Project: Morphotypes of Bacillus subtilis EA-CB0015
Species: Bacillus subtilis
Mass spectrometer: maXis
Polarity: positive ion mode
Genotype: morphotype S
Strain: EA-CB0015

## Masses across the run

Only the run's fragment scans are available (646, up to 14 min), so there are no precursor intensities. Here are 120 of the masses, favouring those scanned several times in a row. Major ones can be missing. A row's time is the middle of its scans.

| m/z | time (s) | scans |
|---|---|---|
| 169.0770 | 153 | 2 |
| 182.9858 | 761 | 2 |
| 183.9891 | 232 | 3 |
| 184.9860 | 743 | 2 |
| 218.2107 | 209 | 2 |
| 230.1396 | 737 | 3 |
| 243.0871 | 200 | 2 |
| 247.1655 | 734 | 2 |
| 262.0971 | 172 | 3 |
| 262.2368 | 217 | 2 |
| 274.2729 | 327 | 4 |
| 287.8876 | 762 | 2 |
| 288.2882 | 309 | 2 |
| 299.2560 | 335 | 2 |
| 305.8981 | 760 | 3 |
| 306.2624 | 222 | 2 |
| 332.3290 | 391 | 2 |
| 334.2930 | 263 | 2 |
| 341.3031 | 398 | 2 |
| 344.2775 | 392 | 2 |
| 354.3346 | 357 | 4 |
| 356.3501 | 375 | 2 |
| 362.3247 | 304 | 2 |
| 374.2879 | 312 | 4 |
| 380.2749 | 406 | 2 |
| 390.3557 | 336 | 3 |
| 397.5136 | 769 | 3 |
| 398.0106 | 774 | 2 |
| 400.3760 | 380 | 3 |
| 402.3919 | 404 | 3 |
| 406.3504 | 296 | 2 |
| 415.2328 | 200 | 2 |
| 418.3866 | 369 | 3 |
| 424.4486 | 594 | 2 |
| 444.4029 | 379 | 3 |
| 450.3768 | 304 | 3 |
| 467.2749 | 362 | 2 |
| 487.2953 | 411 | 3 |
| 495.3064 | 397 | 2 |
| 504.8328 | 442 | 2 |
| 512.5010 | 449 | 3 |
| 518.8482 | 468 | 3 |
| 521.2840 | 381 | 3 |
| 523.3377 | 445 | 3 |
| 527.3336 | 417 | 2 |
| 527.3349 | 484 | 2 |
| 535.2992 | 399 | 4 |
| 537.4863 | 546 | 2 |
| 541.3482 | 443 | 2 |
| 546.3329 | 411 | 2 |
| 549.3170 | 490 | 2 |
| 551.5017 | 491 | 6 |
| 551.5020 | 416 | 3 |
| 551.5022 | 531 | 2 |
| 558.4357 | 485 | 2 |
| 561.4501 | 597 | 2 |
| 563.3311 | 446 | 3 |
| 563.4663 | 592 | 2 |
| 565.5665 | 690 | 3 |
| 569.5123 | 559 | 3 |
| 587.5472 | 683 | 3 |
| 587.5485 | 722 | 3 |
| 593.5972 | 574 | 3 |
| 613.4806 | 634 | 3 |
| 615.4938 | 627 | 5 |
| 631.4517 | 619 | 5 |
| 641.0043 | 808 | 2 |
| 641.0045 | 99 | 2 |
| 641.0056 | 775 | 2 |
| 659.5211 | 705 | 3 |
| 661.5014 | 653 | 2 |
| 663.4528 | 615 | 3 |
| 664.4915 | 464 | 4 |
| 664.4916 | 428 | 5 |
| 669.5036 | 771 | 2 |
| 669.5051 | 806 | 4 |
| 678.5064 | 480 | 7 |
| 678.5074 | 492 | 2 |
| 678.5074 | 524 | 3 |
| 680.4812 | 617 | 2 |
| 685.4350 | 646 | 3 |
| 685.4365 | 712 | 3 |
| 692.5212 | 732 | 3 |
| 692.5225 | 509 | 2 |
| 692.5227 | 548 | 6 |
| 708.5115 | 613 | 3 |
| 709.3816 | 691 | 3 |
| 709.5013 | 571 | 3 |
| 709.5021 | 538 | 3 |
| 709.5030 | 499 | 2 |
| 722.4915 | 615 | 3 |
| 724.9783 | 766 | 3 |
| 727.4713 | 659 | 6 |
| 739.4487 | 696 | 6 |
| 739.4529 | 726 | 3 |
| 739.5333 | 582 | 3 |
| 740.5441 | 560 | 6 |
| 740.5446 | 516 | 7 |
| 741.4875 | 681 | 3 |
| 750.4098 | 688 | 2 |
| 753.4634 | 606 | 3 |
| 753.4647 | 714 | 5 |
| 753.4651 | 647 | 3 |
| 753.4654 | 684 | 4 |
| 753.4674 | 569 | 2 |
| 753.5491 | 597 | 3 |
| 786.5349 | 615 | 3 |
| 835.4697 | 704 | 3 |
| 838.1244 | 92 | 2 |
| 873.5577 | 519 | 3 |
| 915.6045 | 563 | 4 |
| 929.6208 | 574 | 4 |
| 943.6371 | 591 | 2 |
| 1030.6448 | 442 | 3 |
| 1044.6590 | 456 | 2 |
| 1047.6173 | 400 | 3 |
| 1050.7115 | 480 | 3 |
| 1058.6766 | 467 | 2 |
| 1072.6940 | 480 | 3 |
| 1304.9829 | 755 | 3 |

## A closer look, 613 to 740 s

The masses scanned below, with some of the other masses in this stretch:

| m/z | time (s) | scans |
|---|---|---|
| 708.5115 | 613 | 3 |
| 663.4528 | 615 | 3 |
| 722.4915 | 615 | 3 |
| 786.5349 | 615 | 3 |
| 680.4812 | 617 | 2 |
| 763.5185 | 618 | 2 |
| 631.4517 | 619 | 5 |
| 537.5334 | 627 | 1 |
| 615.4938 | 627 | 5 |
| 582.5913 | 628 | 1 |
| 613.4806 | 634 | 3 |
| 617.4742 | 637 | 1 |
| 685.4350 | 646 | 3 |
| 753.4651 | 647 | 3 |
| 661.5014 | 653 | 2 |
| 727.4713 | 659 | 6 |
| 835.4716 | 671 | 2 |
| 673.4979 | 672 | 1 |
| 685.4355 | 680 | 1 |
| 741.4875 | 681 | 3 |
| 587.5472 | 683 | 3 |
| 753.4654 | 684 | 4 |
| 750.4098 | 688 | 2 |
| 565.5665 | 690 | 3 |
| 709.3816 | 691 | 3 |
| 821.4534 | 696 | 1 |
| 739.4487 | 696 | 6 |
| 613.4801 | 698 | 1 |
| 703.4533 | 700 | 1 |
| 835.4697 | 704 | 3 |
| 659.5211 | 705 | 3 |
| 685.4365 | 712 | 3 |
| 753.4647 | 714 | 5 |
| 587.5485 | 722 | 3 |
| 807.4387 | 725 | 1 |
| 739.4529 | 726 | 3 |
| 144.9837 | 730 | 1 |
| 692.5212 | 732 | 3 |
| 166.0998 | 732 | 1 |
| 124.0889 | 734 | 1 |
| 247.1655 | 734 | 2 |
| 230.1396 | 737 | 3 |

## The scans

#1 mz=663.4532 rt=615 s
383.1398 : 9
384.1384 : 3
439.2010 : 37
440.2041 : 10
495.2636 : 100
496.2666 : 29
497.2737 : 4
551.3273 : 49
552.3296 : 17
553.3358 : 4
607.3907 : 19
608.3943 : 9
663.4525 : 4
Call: Tris(2,4-di-tert-butylphenyl)phosphate, C42H63O4P, [M+H]+, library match (level 2). SMILES CC(C)(C)c1ccc(OP(=O)(Oc2ccc(C(C)(C)C)cc2C(C)(C)C)Oc2ccc(C(C)(C)C)cc2C(C)(C)C)c(C(C)(C)C)c1.
Assigned peaks:
  m/z 663.4525 C42H64O4P+ precursor
  m/z 607.3907 C38H56O4P+ (loss of C4H8)
  m/z 551.3273 C34H48O4P+
  m/z 495.2636 C30H40O4P+
  m/z 439.2010 C26H32O4P+
  m/z 383.1398 C22H24O4P+

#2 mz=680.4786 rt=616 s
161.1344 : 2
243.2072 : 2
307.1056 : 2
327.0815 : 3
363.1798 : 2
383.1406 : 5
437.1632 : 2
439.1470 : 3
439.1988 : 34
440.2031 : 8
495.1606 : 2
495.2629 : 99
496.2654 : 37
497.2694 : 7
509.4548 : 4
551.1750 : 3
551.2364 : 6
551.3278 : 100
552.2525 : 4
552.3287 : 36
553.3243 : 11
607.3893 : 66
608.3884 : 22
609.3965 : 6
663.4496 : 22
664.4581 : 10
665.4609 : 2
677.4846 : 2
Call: Elutes with scan 1, and together they fit one molecule, C42H63O4P, as [M+H]+ there and [M+NH4]+ here. That would make the ion C42H67NO4P+.
Assigned peaks:
  m/z 663.4496 C42H64O4P+ (loss of NH3)
  m/z 608.3884 C37H55NO4P+ (loss of C5H12)
  m/z 607.3893 C38H56O4P+ (loss of C4H11N)
  m/z 551.3278 C34H48O4P+
  m/z 495.2629 C30H40O4P+
  m/z 383.1406 C22H24O4P+

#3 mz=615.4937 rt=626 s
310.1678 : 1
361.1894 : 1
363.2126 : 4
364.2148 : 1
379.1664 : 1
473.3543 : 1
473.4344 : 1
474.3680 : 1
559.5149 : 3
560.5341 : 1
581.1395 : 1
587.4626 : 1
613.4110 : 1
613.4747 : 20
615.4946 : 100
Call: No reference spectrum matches. Formula candidates: C34H67N2O7+ 0.16.

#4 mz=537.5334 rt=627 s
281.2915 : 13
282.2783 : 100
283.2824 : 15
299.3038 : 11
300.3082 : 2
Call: [M+H]+ of C34H68N2O2; a weak lead is N-[2-(hexadecanoylamino)ethyl]hexadecanamide, CCCCCCCCCCCCCCCC(=O)NCCNC(=O)CCCCCCCCCCCCCCC or something close to it. (p = 0.68).
Assigned peaks:
  m/z 299.3038 C18H39N2O+
  m/z 282.2783 C18H36NO+

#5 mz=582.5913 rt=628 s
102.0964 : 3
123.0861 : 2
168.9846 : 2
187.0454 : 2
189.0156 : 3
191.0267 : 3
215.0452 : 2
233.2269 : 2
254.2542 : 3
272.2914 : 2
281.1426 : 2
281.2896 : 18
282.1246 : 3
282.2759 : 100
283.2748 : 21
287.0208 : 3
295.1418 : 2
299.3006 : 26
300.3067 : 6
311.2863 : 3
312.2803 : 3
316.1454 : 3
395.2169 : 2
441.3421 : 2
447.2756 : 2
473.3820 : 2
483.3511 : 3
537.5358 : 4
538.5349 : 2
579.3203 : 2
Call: Best ion formula, uncertain: C36H76N3O2+. A better scan would help confirm this. Much of the strong signal is not assigned to this ion.

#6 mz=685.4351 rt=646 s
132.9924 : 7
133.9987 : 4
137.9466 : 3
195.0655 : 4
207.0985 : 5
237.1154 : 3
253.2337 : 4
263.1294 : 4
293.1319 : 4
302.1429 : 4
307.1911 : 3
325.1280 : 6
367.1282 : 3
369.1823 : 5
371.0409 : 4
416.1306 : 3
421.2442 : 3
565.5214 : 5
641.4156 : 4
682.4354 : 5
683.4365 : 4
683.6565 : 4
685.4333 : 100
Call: Likely siloxane background ion. A better scan would help confirm this. (p = 0.93)

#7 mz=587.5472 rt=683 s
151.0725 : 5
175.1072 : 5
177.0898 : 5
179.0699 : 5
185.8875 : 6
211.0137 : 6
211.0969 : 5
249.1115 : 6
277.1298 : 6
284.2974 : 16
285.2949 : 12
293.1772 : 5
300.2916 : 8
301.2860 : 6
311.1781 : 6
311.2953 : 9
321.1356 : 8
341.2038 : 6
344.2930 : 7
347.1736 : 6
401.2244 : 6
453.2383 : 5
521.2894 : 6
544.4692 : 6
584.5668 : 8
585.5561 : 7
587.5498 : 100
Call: Best ion formula, uncertain: C36H72N2NaO2+. This ion alone may not settle the call.

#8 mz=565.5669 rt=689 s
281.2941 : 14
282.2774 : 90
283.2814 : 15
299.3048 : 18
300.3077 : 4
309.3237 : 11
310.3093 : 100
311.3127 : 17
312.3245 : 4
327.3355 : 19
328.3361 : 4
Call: [M+H]+ of C36H72N2O2; probably N-[2-(hexadecanoylamino)ethyl]octadecanamide, CCCCCCCCCCCCCCCCCC(=O)NCCNC(=O)CCCCCCCCCCCCCCC or a near isomer. (p = 0.73).
Assigned peaks:
  m/z 327.3355 C20H43N2O+
  m/z 310.3093 C20H40NO+
  m/z 299.3048 C18H39N2O+
  m/z 282.2774 C18H36NO+
  m/z 281.2941 C18H37N2+

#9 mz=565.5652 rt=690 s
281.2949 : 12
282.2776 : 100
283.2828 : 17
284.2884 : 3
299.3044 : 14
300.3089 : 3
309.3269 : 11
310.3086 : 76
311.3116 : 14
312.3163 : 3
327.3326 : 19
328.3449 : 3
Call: [M+H]+ of C36H72N2O2; probably N-[2-(hexadecanoylamino)ethyl]octadecanamide, CCCCCCCCCCCCCCCCCC(=O)NCCNC(=O)CCCCCCCCCCCCCCC or a near isomer. (p = 0.73).
Assigned peaks:
  m/z 310.3086 C20H40NO+
  m/z 309.3269 C20H41N2+
  m/z 299.3044 C18H39N2O+
  m/z 282.2776 C18H36NO+
  m/z 281.2949 C18H37N2+

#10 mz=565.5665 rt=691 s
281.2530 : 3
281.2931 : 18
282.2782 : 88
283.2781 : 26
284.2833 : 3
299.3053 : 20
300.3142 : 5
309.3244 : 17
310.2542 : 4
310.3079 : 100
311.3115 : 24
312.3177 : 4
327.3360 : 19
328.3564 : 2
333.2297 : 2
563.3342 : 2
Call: Ion formula C36H73N2O2+; adduct and structure open. A better scan would help confirm this.

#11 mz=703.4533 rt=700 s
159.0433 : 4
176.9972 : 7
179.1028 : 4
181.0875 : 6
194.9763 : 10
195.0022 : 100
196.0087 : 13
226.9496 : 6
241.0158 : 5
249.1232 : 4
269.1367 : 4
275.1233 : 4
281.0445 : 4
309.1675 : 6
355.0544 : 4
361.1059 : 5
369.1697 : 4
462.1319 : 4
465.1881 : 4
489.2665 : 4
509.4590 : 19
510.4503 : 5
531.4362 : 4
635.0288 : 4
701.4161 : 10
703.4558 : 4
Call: Best ion formula, uncertain: C35H69NaO10P+.
Assigned peaks:
  m/z 703.4558 C35H69NaO10P+ precursor
  m/z 465.1881 C18H35NaO10P+
  m/z 309.1675 C15H26NaO5+
  m/z 249.1232 C9H23NaO4P+
  m/z 195.0022 C3H9NaO6P+
  m/z 181.0875 C10H13O3+

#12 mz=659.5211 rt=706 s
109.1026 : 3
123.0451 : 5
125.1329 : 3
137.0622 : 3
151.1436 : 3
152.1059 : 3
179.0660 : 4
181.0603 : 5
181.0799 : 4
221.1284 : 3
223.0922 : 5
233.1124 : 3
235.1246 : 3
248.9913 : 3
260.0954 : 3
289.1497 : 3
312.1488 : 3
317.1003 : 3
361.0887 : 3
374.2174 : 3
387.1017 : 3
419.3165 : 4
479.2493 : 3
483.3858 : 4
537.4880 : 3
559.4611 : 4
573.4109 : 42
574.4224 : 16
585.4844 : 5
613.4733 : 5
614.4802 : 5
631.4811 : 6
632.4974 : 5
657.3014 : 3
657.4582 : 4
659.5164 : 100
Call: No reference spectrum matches. No confident formula. Small ions: 125.1329 C9H17+, 109.1026 C8H13+.

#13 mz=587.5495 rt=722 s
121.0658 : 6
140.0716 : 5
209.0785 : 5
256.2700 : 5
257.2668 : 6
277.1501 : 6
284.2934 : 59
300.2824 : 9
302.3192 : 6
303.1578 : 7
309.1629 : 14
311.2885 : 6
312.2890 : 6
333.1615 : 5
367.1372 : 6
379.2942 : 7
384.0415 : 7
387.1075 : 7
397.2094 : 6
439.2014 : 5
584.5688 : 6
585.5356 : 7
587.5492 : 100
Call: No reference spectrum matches. Formula candidates: C38H71N2O2+ 0.12.

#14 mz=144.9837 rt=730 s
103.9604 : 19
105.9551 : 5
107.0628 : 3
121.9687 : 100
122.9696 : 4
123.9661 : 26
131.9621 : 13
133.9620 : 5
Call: Best ion formula, uncertain: C5H2N2NaS+. The call may need more than this one scan. Much of the strong signal is not assigned to this ion.

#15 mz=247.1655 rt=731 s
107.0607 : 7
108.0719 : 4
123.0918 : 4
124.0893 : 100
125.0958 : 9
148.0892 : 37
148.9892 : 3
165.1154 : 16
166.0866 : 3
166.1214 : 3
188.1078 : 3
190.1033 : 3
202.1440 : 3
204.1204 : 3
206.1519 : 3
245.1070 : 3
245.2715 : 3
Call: Best ion formula, uncertain: C12H19N6+. A better scan would help confirm this. Much of the strong signal is not assigned to this ion.

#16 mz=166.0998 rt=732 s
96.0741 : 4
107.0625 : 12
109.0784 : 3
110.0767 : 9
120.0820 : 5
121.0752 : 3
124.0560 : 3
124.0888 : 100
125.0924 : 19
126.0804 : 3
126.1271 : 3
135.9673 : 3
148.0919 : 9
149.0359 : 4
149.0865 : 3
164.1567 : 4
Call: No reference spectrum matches. No confident formula. Neutral losses: C2H2O to 124.0888. Small ions: 120.0820 C8H10N+.

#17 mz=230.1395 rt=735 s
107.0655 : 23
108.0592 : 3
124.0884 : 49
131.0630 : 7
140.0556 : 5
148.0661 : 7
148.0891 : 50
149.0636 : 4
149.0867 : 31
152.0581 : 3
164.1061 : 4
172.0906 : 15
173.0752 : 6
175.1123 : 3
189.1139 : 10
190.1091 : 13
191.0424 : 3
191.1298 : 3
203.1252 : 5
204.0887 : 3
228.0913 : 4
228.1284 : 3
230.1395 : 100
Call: Best ion formula, uncertain: C12H16N5+. This ion alone may not settle the call.

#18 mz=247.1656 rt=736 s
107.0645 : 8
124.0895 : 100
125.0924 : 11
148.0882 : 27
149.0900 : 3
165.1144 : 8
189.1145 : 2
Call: Best ion formula, uncertain: C12H19N6+. A better scan would help confirm this. Much of the strong signal is not assigned to this ion.

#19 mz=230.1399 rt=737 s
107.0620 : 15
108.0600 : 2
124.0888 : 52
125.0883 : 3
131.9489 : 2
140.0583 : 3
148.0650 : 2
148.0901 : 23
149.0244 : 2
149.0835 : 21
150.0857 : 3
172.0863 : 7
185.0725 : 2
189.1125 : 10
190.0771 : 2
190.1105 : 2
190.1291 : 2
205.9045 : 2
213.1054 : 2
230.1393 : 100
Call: Best ion formula, uncertain: C12H16N5+. This ion alone may not settle the call.

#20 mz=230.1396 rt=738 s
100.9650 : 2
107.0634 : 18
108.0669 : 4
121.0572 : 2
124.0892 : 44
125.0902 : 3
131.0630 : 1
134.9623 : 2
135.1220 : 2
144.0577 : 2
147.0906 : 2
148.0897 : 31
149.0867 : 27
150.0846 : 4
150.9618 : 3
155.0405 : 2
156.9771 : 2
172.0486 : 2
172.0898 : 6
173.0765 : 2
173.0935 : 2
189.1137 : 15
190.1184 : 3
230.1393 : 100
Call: Best ion formula, uncertain: C12H16N5+. This ion alone may not settle the call. Much of the strong signal is not assigned to this ion.

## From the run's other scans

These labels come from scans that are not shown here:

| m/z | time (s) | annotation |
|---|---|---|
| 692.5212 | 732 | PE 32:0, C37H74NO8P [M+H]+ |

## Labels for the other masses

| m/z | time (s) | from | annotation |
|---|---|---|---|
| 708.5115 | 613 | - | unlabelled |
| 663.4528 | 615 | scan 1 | putatively Tris(2,4-di-tert-butylphenyl)phosphate, C42H63O4P [M+H]+, usually a lab contaminant |
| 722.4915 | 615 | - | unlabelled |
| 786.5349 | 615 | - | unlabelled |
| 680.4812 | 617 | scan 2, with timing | probably [M+NH4]+ of the molecule that gives 663.4528 (putatively Tris(2,4-di-tert-butylphenyl)phosphate), usually a lab contaminant |
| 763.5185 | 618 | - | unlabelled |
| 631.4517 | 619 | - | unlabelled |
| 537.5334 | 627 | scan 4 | tentatively N-[2-(hexadecanoylamino)ethyl]hexadecanamide or an isomer, C34H68N2O2 [M+H]+, usually a lab contaminant |
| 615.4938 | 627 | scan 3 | unlabelled |
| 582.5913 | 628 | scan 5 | tentatively C36H76N3O2+ (the spectrum may be mixed) |
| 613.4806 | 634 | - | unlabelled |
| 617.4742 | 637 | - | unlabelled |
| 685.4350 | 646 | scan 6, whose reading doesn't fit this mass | unlabelled |
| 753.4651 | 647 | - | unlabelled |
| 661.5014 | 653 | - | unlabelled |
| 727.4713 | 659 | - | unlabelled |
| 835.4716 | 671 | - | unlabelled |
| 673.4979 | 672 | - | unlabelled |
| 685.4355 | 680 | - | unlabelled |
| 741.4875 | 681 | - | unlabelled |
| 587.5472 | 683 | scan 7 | tentatively C36H72N2NaO2+ |
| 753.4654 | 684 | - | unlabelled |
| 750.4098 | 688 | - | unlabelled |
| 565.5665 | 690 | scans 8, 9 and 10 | likely N-[2-(hexadecanoylamino)ethyl]octadecanamide or an isomer, C36H72N2O2 [M+H]+, usually a lab contaminant |
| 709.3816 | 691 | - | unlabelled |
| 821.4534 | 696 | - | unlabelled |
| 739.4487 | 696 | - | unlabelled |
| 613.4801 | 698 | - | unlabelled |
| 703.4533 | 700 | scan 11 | tentatively C35H69NaO10P+ |
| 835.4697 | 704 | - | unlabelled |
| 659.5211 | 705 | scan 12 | unlabelled |
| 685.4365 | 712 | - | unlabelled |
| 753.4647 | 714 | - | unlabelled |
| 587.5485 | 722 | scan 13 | unlabelled |
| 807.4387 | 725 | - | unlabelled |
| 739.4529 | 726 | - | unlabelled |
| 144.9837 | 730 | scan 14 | tentatively C5H2N2NaS+ (the spectrum may be mixed) |
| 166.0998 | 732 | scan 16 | unlabelled |
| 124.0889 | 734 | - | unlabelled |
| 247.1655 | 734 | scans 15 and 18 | tentatively C12H19N6+ (the spectrum may be mixed) |
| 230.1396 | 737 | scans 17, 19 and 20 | tentatively C12H16N5+ |

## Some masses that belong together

- At 615 s, 2 masses probably come from one molecule, putatively Tris(2,4-di-tert-butylphenyl)phosphate (C42H63O4P), usually a lab contaminant: 663.4528 [M+H]+ and 680.4812 [M+NH4]+.